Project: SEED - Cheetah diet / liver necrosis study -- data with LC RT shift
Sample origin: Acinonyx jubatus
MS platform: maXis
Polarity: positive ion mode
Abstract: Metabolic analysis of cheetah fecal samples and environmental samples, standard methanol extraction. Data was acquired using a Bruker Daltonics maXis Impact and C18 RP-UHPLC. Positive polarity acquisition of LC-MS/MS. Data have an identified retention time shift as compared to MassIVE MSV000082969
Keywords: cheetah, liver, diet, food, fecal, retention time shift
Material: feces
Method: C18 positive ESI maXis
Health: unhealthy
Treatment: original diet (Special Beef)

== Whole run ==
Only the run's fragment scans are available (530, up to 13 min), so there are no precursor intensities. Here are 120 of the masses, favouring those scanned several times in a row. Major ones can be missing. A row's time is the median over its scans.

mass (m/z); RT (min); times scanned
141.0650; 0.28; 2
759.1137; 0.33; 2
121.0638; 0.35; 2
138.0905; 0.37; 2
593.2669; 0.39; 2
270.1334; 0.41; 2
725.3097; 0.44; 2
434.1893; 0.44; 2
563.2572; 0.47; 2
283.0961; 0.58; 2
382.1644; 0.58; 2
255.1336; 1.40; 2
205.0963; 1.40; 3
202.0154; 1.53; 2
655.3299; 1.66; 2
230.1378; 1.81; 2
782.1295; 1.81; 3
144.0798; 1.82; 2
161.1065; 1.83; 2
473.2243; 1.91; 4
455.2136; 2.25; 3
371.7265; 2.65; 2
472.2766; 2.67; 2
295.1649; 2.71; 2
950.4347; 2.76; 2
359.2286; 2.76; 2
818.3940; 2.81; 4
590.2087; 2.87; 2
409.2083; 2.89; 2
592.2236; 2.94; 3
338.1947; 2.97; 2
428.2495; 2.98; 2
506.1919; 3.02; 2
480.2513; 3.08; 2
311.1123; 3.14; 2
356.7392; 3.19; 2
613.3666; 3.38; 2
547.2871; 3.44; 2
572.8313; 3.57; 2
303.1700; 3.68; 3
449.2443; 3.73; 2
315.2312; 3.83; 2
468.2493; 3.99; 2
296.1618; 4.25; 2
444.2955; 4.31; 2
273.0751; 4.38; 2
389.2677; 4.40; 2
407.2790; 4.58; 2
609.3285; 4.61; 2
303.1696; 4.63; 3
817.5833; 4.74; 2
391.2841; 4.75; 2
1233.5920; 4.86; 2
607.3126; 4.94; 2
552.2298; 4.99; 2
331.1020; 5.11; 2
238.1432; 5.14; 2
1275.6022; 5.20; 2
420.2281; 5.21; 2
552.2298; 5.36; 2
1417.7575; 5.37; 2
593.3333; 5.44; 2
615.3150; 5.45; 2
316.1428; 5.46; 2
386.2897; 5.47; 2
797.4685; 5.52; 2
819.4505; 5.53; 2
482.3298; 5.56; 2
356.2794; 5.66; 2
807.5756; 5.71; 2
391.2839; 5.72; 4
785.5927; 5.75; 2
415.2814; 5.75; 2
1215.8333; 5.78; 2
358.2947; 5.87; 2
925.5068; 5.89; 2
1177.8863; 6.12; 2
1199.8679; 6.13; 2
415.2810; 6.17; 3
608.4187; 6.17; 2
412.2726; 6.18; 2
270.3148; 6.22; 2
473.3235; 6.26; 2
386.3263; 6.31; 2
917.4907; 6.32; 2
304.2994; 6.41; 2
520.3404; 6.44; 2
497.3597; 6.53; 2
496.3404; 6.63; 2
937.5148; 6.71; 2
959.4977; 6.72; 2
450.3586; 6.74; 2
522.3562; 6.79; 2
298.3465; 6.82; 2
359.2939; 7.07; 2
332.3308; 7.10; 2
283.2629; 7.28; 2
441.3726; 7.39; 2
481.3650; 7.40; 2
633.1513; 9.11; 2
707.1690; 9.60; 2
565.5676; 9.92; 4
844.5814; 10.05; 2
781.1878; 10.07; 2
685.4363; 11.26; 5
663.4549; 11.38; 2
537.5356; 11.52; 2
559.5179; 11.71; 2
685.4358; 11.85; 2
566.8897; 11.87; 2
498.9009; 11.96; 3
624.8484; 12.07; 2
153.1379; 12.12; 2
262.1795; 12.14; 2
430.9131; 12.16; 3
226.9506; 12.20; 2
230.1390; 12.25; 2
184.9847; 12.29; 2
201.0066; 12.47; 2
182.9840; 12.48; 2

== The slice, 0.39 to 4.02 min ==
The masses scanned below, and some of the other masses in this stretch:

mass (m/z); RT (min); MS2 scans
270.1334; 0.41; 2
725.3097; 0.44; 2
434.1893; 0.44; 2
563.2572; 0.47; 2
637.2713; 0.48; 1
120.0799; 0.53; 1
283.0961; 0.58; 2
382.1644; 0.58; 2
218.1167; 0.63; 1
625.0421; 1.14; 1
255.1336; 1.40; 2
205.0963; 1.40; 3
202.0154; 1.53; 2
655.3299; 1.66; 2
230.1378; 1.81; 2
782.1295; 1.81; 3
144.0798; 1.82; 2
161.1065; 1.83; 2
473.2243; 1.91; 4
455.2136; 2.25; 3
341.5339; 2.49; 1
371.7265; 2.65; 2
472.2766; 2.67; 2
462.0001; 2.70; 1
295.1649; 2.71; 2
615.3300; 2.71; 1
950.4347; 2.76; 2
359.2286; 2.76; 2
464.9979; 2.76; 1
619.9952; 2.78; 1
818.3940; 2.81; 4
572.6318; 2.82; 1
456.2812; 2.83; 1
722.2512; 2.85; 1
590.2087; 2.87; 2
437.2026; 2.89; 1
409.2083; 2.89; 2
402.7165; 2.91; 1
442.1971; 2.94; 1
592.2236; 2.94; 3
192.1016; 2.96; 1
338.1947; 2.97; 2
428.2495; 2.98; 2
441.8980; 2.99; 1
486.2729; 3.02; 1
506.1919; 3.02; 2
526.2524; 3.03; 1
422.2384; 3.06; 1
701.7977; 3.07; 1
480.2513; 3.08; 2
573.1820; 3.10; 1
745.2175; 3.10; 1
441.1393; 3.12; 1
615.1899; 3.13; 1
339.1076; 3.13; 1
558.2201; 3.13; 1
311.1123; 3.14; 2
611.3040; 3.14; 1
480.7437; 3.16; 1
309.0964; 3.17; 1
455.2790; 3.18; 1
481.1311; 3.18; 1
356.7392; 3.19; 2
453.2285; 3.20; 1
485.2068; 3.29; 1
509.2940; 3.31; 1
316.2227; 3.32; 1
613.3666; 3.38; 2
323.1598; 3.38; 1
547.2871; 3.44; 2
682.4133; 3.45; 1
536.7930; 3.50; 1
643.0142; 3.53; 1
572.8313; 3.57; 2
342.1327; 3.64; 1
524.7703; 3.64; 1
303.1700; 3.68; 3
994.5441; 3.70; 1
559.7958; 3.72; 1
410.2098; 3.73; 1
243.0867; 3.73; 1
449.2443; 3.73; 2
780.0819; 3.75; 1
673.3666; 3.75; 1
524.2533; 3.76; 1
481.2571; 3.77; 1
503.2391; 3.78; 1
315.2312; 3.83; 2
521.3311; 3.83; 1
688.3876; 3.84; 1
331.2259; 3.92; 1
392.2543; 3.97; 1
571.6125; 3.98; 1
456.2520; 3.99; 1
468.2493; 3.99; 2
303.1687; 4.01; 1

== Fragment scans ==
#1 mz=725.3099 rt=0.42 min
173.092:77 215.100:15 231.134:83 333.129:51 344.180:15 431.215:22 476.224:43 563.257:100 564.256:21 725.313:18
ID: Ion formula probably C29H49N4O17+.
Fragment ions: 725.313: C29H49N4O17+ (precursor); 564.256: C20H42N3O15+ (loss of C9H7NO2); 563.257: C28H39N2O10+; 476.224: C20H34N3O10+; 431.215: C20H33NO9+•; 344.180: C15H26N3O6+; 333.129: C13H21N2O8+; 231.134: C10H19N2O4+; 173.092: C7H13N2O3+

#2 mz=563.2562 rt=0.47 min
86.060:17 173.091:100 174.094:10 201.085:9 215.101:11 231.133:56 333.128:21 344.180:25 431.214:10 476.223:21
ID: Ion formula probably C23H39N4O12+. Class: Carboxylic acids and derivatives.
Fragment ions: 476.223: C20H34N3O10+ (loss of C3H5NO2); 431.214: C18H31N4O8+ (loss of C5H8O4); 344.180: C15H26N3O6+; 333.128: C13H21N2O8+; 231.133: C10H19N2O4+; 215.101: C9H15N2O4+; 201.085: C8H13N2O4+; 173.091: C7H13N2O3+; 86.060: C4H8NO+

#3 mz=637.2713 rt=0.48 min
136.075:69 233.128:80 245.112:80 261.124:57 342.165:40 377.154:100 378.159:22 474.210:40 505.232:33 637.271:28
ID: Likely formula C29H40N4O12 ([M+H]+, ion C29H41N4O12+).
Fragment ions: 637.271: C29H41N4O12+ (precursor); 474.210: C25H32NO8+ (loss of C4H9N3O4); 377.154: C15H25N2O9+; 261.124: C17H15N3+•; 245.112: C10H17N2O5+; 233.128: C13H17N2O2+; 136.075: C8H10NO+

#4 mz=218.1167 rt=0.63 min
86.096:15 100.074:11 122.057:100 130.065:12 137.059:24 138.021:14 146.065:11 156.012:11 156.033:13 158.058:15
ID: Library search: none. No formula scored well. By mass alone: 130.065 C9H8N+, 86.096 C5H12N+.

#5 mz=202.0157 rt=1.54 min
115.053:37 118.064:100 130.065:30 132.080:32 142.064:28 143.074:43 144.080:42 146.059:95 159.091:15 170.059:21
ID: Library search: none. No formula scored well.

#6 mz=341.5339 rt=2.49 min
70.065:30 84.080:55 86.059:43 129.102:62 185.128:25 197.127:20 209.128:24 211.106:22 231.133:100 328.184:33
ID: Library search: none. No formula scored well. By mass alone: 86.059 C4H8NO+, 84.080 C5H10N+, 70.065 C4H8N+. Commonly read as 84.080 (lysine or pipecolate immonium), 70.065 (proline immonium), though other structures fit.

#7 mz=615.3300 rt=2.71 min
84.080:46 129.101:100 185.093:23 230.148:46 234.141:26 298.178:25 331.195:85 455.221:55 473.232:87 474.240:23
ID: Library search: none. No formula scored well. By mass alone: 84.080 C5H10N+. Commonly read as 84.080 (lysine or pipecolate immonium), though other structures fit.

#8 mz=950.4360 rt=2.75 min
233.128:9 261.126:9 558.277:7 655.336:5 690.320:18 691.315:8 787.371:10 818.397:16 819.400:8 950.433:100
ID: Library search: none. No formula scored well.

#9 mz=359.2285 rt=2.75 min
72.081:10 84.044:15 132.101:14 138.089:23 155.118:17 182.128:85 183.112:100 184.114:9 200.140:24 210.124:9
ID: [M+H]+ of C16H30N4O5; a weak lead is Gln-Val-Leu, CC(C)CC(NC(=O)C(NC(=O)C(N)CCC(N)=O)C(C)C)C(=O)O or something close to it.
Fragment ions: 183.112: C9H15N2O2+ (loss of C7H16N2O3); 182.128: C9H16N3O+ (loss of C7H15NO4); 155.118: C8H15N2O+; 138.089: C6H10N4+•; 132.101: C6H14NO2+; 84.044: C4H6NO+; 72.081: C4H10N+
Structure candidates for C16H30N4O5 [M+H]+, most likely first: Gln-Val-Leu, CC(C)CC(NC(=O)C(NC(=O)C(N)CCC(N)=O)C(C)C)C(=O)O, p=0.37; Gln-Val-Ile, CCC(C)C(NC(=O)C(NC(=O)C(N)CCC(N)=O)C(C)C)C(=O)O, p=0.11; none of these, p=0.52

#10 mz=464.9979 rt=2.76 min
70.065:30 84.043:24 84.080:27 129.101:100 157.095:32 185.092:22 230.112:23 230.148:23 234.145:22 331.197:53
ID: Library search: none. No formula scored well. By mass alone: 84.080 C5H10N+, 70.065 C4H8N+. Commonly read as 84.080 (lysine or pipecolate immonium), 70.065 (proline immonium), though other structures fit.

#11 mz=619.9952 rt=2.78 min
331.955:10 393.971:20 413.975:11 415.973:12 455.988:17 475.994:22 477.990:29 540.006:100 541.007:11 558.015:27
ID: Reads as inorganic or metal-containing ion.

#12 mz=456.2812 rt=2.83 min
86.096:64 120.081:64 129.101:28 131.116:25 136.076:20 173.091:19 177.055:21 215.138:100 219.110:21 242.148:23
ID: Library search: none. No formula scored well. By mass alone: 173.091 C7H13N2O3+, 86.096 C5H12N+. Commonly read as 86.096 (leucine or isoleucine immonium), though other structures fit.

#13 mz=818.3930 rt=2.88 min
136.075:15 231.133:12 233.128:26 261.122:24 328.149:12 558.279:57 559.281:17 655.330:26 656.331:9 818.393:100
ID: Ion formula probably C38H56N7O13+.
Fragment ions: 818.393: C38H56N7O13+ (precursor); 261.122: C14H17N2O3+; 233.128: C13H17N2O2+; 136.075: C8H10NO+

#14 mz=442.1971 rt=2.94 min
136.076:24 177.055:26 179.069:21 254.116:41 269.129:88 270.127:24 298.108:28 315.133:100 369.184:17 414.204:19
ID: Likely formula C23H27N3O6 ([M+H]+, ion C23H28N3O6+). Class: Carboxylic acids and derivatives. A better scan would help confirm this.
Fragment ions: 315.133: C17H19N2O4+ (loss of C6H9NO2); 298.108: C20H14N2O+•; 270.127: C20H16N+; 269.129: C16H17N2O2+ (loss of C7H11NO4); 254.116: C16H16NO2+ (loss of C7H12N2O4); 179.069: C10H11O3+; 177.055: C10H9O3+
Structure candidates for C23H27N3O6 [M+H]+, most likely first: CC(C)C1NC(=O)C(N)Cc2ccc(O)c(c2)Oc2ccc(cc2)CC(C(=O)O)NC1=O (in silico), p=0.14; none of these, p=0.86

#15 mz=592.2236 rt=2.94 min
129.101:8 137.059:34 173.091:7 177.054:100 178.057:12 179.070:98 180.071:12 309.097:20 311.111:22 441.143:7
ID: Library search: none. No formula scored well.

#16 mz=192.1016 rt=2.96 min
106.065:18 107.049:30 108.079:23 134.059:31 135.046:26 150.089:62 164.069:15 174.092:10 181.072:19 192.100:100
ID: Ion formula C11H14NO2+; adduct and structure open. A better scan would help confirm this.

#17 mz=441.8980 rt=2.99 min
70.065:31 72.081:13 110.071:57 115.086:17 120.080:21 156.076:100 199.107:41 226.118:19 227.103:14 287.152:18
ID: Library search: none. No formula scored well. By mass alone: 120.080 C8H10N+, 115.086 C5H11N2O+, 72.081 C4H10N+, 70.065 C4H8N+. Commonly read as 120.080 (phenylalanine immonium), 70.065 (proline immonium), though other structures fit.

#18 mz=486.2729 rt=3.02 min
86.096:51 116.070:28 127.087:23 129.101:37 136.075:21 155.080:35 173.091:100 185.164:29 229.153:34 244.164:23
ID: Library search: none. No formula scored well. By mass alone: 173.091 C7H13N2O3+, 136.075 C8H10NO+, 127.087 C6H11N2O+, 116.070 C5H10NO2+, 86.096 C5H12N+. Commonly read as 136.075 (tyrosine immonium), 86.096 (leucine or isoleucine immonium), though other structures fit.

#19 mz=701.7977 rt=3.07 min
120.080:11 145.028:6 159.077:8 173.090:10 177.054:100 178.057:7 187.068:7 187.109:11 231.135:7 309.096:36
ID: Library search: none. No formula scored well. By mass alone: 173.090 C7H13N2O3+, 120.080 C8H10N+.

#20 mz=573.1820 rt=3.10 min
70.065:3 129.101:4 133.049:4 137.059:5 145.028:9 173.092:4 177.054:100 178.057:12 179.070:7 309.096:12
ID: Ion formula probably C25H33O15+.
Fragment ions: 309.096: C15H17O7+; 179.070: C10H11O3+; 177.054: C10H9O3+; 145.028: C9H5O2+; 137.059: C8H9O2+

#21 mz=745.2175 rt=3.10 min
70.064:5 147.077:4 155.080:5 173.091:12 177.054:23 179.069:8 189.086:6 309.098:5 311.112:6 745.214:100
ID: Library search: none. No formula scored well. By mass alone: 173.091 C7H13N2O3+, 70.064 C4H8N+. Commonly read as 70.064 (proline immonium), though other structures fit.

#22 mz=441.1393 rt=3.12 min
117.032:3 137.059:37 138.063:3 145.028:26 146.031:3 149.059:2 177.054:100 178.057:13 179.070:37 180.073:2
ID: Ion formula probably C20H25O11+.
Fragment ions: 179.070: C10H11O3+; 177.054: C10H9O3+; 145.028: C9H5O2+; 137.059: C8H9O2+

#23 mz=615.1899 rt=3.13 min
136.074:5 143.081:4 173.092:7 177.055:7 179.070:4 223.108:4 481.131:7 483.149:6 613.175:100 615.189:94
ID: Ion formula probably C25H36NaO16+. A better scan would help confirm this.

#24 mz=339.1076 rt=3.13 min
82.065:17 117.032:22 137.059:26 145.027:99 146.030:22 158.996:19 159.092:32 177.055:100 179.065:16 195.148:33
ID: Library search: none. No formula scored well. Mass differences fit C6H10O5 to 177.055. By mass alone: 82.065 C5H8N+.

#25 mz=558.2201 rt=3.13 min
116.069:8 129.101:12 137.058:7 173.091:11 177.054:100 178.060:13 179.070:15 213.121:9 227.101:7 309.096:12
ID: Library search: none. No formula scored well. By mass alone: 116.069 C5H10NO2+.

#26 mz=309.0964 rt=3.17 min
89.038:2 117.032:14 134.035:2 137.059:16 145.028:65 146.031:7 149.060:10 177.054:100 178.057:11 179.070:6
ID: Likely formula C15H16O7 ([M+H]+, ion C15H17O7+).
Fragment ions: 179.070: C10H11O3+ (loss of C5H6O4); 177.054: C10H9O3+ (loss of C5H8O4); 149.060: C9H9O2+ (loss of C6H8O5); 145.028: C9H5O2+ (loss of C6H12O5); 137.059: C8H9O2+ (loss of C7H8O5); 117.032: C8H5O+ (loss of C7H12O6)

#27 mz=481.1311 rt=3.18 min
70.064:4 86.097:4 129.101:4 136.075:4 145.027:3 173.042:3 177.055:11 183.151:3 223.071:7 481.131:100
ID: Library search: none. No formula scored well.

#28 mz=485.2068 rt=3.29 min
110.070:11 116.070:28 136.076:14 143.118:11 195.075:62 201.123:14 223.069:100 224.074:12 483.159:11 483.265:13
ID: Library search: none. No formula scored well. By mass alone: 116.070 C5H10NO2+.

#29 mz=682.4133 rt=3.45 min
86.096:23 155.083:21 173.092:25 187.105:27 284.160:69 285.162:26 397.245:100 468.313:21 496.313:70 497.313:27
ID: Ion formula probably C32H56N7O9+.
Fragment ions: 497.313: C21H45N4O9+ (loss of C11H11N3); 397.245: C24H33N2O3+; 86.096: C5H12N+

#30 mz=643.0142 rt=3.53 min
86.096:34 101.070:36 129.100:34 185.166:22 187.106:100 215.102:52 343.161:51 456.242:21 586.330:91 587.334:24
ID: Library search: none. No formula scored well. By mass alone: 101.070 C4H9N2O+, 86.096 C5H12N+. Commonly read as 86.096 (leucine or isoleucine immonium), though other structures fit.

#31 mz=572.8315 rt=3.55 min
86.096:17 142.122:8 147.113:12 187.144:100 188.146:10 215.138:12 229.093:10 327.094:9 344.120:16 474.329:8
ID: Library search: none. No formula scored well. By mass alone: 86.096 C5H12N+.

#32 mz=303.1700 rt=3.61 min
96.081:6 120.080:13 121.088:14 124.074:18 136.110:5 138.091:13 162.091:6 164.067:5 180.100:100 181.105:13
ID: Ion formula probably C17H23N2O3+.
Fragment ions: 180.100: C10H14NO2+ (loss of C7H9NO); 138.091: C8H12NO+ (loss of C9H11NO2); 124.074: C7H10NO+ (loss of C10H13NO2); 121.088: C8H11N+•; 120.080: C8H10N+ (loss of C9H13NO3); 96.081: C6H10N+

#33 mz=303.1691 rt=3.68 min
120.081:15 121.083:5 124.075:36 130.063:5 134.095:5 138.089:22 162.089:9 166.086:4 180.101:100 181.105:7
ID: Ion formula probably C17H23N2O3+.
Fragment ions: 180.101: C10H14NO2+ (loss of C7H9NO); 162.089: C10H12NO+ (loss of C7H11NO2); 134.095: C9H12N+ (loss of C8H11NO3); 124.075: C7H10NO+ (loss of C10H13NO2); 120.081: C8H10N+ (loss of C9H13NO3)

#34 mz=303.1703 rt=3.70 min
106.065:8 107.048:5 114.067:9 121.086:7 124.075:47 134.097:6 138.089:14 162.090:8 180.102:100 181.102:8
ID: Ion formula probably C17H23N2O3+.
Fragment ions: 180.102: C10H14NO2+ (loss of C7H9NO); 162.090: C10H12NO+ (loss of C7H11NO2); 124.075: C7H10NO+ (loss of C10H13NO2); 121.086: C5H13O3+ (loss of C12H10N2); 107.048: C7H7O+ (loss of C10H16N2O2); 106.065: C7H8N+ (loss of C10H15NO3)

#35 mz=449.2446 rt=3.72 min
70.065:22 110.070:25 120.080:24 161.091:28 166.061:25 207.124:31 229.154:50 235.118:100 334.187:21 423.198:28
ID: Probably not a sample metabolite as such: magnesium adduct ion, MgC17H37N4O8+.

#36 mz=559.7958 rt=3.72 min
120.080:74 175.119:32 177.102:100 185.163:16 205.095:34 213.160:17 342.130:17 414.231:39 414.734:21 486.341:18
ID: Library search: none. No formula scored well. By mass alone: 120.080 C8H10N+. Commonly read as 120.080 (phenylalanine immonium), though other structures fit.

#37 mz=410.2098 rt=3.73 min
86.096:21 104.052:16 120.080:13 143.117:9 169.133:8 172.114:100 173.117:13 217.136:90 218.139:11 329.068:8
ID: Likely formula C20H31N3O4S ([M+H]+, ion C20H32N3O4S+). Class: Polypeptides.
Fragment ions: 217.136: C10H21N2OS+ (loss of C10H11NO3); 172.114: C9H18NS+; 169.133: C9H17N2O+; 143.117: C7H15N2O+; 120.080: C8H10N+; 104.052: C4H10NS+; 86.096: C5H12N+

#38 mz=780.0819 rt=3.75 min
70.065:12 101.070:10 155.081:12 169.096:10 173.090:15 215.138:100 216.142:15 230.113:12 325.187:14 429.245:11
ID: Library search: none. No formula scored well. By mass alone: 101.070 C4H9N2O+, 70.065 C4H8N+.

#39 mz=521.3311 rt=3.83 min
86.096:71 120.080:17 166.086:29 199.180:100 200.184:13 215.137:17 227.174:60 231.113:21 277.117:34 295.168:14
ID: Likely formula C27H44N4O6 ([M+H]+, ion C27H45N4O6+). A better scan would help confirm this.
Fragment ions: 277.117: C14H17N2O4+; 231.113: C13H15N2O2+; 227.174: C12H23N2O2+; 215.137: C10H19N2O3+; 199.180: C11H23N2O+; 166.086: C9H12NO2+; 120.080: C8H10N+; 86.096: C5H12N+

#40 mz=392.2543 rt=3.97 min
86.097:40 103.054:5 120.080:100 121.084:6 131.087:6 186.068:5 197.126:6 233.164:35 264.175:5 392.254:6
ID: [M+H]+ of C21H33N3O4; a weak lead is Phe-Leu-Ile, CCC(C)C(NC(=O)C(CC(C)C)NC(=O)C(N)Cc1ccccc1)C(=O)O or something close to it. Class: Polypeptides.
Fragment ions: 392.254: C21H34N3O4+ (precursor); 264.175: C19H22N+; 233.164: C14H21N2O+ (loss of C7H13NO3); 120.080: C8H10N+; 103.054: C8H7+; 86.097: C5H12N+

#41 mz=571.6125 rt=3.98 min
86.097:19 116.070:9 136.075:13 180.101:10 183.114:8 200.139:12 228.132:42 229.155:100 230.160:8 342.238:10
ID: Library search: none. No formula scored well. By mass alone: 116.070 C5H10NO2+, 86.097 C5H12N+. Commonly read as 86.097 (leucine or isoleucine immonium), though other structures fit.

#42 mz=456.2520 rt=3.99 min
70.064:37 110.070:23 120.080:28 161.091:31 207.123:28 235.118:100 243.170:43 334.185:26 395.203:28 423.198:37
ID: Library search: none. Candidate ion formulas, none certain: C22H38N3O5S+ 0.08. By mass alone: 120.080 C8H10N+, 110.070 C5H8N3+, 70.064 C4H8N+. Commonly read as 120.080 (phenylalanine immonium), 110.070 (histidine immonium), 70.064 (proline immonium), though other structures fit.

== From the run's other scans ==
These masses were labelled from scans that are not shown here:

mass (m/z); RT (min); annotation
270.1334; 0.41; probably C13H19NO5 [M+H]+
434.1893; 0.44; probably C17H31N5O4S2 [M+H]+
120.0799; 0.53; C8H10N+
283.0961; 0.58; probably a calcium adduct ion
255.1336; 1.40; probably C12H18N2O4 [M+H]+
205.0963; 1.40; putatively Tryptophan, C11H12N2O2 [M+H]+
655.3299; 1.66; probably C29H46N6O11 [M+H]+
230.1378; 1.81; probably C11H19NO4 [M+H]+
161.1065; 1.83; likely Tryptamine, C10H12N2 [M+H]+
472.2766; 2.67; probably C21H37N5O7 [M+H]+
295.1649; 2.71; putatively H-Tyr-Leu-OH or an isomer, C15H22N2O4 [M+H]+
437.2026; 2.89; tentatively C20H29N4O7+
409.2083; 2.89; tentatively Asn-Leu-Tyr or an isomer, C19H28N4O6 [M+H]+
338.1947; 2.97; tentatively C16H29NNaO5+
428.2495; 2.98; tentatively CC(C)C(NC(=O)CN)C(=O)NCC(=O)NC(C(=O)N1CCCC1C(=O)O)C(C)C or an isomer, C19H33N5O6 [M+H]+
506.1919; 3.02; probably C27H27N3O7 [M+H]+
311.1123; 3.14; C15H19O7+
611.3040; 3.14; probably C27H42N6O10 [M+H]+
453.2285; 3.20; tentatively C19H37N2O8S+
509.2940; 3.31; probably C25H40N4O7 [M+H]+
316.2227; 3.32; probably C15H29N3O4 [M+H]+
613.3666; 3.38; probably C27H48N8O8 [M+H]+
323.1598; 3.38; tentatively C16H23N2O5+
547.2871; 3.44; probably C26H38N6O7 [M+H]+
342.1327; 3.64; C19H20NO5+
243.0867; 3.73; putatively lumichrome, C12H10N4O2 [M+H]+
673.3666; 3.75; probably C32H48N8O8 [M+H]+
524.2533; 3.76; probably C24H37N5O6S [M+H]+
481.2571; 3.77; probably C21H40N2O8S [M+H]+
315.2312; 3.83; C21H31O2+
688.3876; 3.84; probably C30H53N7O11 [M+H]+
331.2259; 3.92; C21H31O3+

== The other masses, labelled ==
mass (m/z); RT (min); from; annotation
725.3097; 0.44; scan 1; tentatively C29H49N4O17+
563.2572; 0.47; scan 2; tentatively C23H39N4O12+
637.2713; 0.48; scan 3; probably C29H40N4O12 [M+H]+
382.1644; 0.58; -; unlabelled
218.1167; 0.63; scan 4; unlabelled
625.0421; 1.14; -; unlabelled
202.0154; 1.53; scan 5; unlabelled
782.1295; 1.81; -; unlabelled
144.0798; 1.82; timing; probably [M+H-NH3]+ of the molecule that gives 161.1065 (likely Tryptamine)
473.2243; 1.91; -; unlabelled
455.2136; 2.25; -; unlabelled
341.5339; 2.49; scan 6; unlabelled
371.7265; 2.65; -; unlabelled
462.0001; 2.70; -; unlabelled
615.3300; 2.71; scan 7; unlabelled
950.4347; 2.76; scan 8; unlabelled
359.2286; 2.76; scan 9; tentatively Gln-Val-Leu or an isomer, C16H30N4O5 [M+H]+
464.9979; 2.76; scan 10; unlabelled
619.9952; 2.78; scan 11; probably an inorganic or metal-containing ion
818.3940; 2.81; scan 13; tentatively C38H56N7O13+
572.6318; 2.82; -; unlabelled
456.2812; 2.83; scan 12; unlabelled
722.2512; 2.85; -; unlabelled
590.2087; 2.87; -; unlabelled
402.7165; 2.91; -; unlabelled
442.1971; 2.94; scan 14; probably C23H27N3O6 [M+H]+
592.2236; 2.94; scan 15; unlabelled
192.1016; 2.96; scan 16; probably C11H14NO2+
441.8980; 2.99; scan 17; unlabelled
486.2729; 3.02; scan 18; unlabelled
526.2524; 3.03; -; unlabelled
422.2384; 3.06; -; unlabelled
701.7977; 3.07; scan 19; unlabelled
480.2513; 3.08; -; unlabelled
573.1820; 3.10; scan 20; tentatively C25H33O15+
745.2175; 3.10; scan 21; unlabelled
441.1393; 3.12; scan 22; tentatively C20H25O11+
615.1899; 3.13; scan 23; tentatively C25H36NaO16+
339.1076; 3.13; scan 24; unlabelled
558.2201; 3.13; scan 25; unlabelled
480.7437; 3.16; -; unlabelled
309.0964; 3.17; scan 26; probably C15H16O7 [M+H]+
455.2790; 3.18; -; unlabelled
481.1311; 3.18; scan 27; unlabelled
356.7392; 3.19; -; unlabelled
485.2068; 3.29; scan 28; unlabelled
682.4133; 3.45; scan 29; tentatively C32H56N7O9+
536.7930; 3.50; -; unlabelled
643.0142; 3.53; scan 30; unlabelled
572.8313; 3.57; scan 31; unlabelled
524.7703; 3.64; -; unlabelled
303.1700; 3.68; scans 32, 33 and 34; tentatively C17H23N2O3+
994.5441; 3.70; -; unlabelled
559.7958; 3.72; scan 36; unlabelled
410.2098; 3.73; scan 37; probably C20H31N3O4S [M+H]+
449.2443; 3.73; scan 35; probably a magnesium adduct ion
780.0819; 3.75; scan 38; unlabelled
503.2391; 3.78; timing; probably [M+Na]+ of the molecule that gives 481.2571 (C21H40N2O8S)
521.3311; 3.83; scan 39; probably C27H44N4O6 [M+H]+
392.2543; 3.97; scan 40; tentatively Phe-Leu-Ile or an isomer, C21H33N3O4 [M+H]+
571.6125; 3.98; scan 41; unlabelled
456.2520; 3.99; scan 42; unlabelled
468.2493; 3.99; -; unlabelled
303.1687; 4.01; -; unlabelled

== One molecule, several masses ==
- At 1.83 min, 2 masses probably come from one molecule, likely Tryptamine (C10H12N2): 161.1065 [M+H]+ and 144.0798 [M+H-NH3]+.
- At 3.77 min, 2 masses probably come from one molecule, C21H40N2O8S: 481.2571 [M+H]+ and 503.2391 [M+Na]+.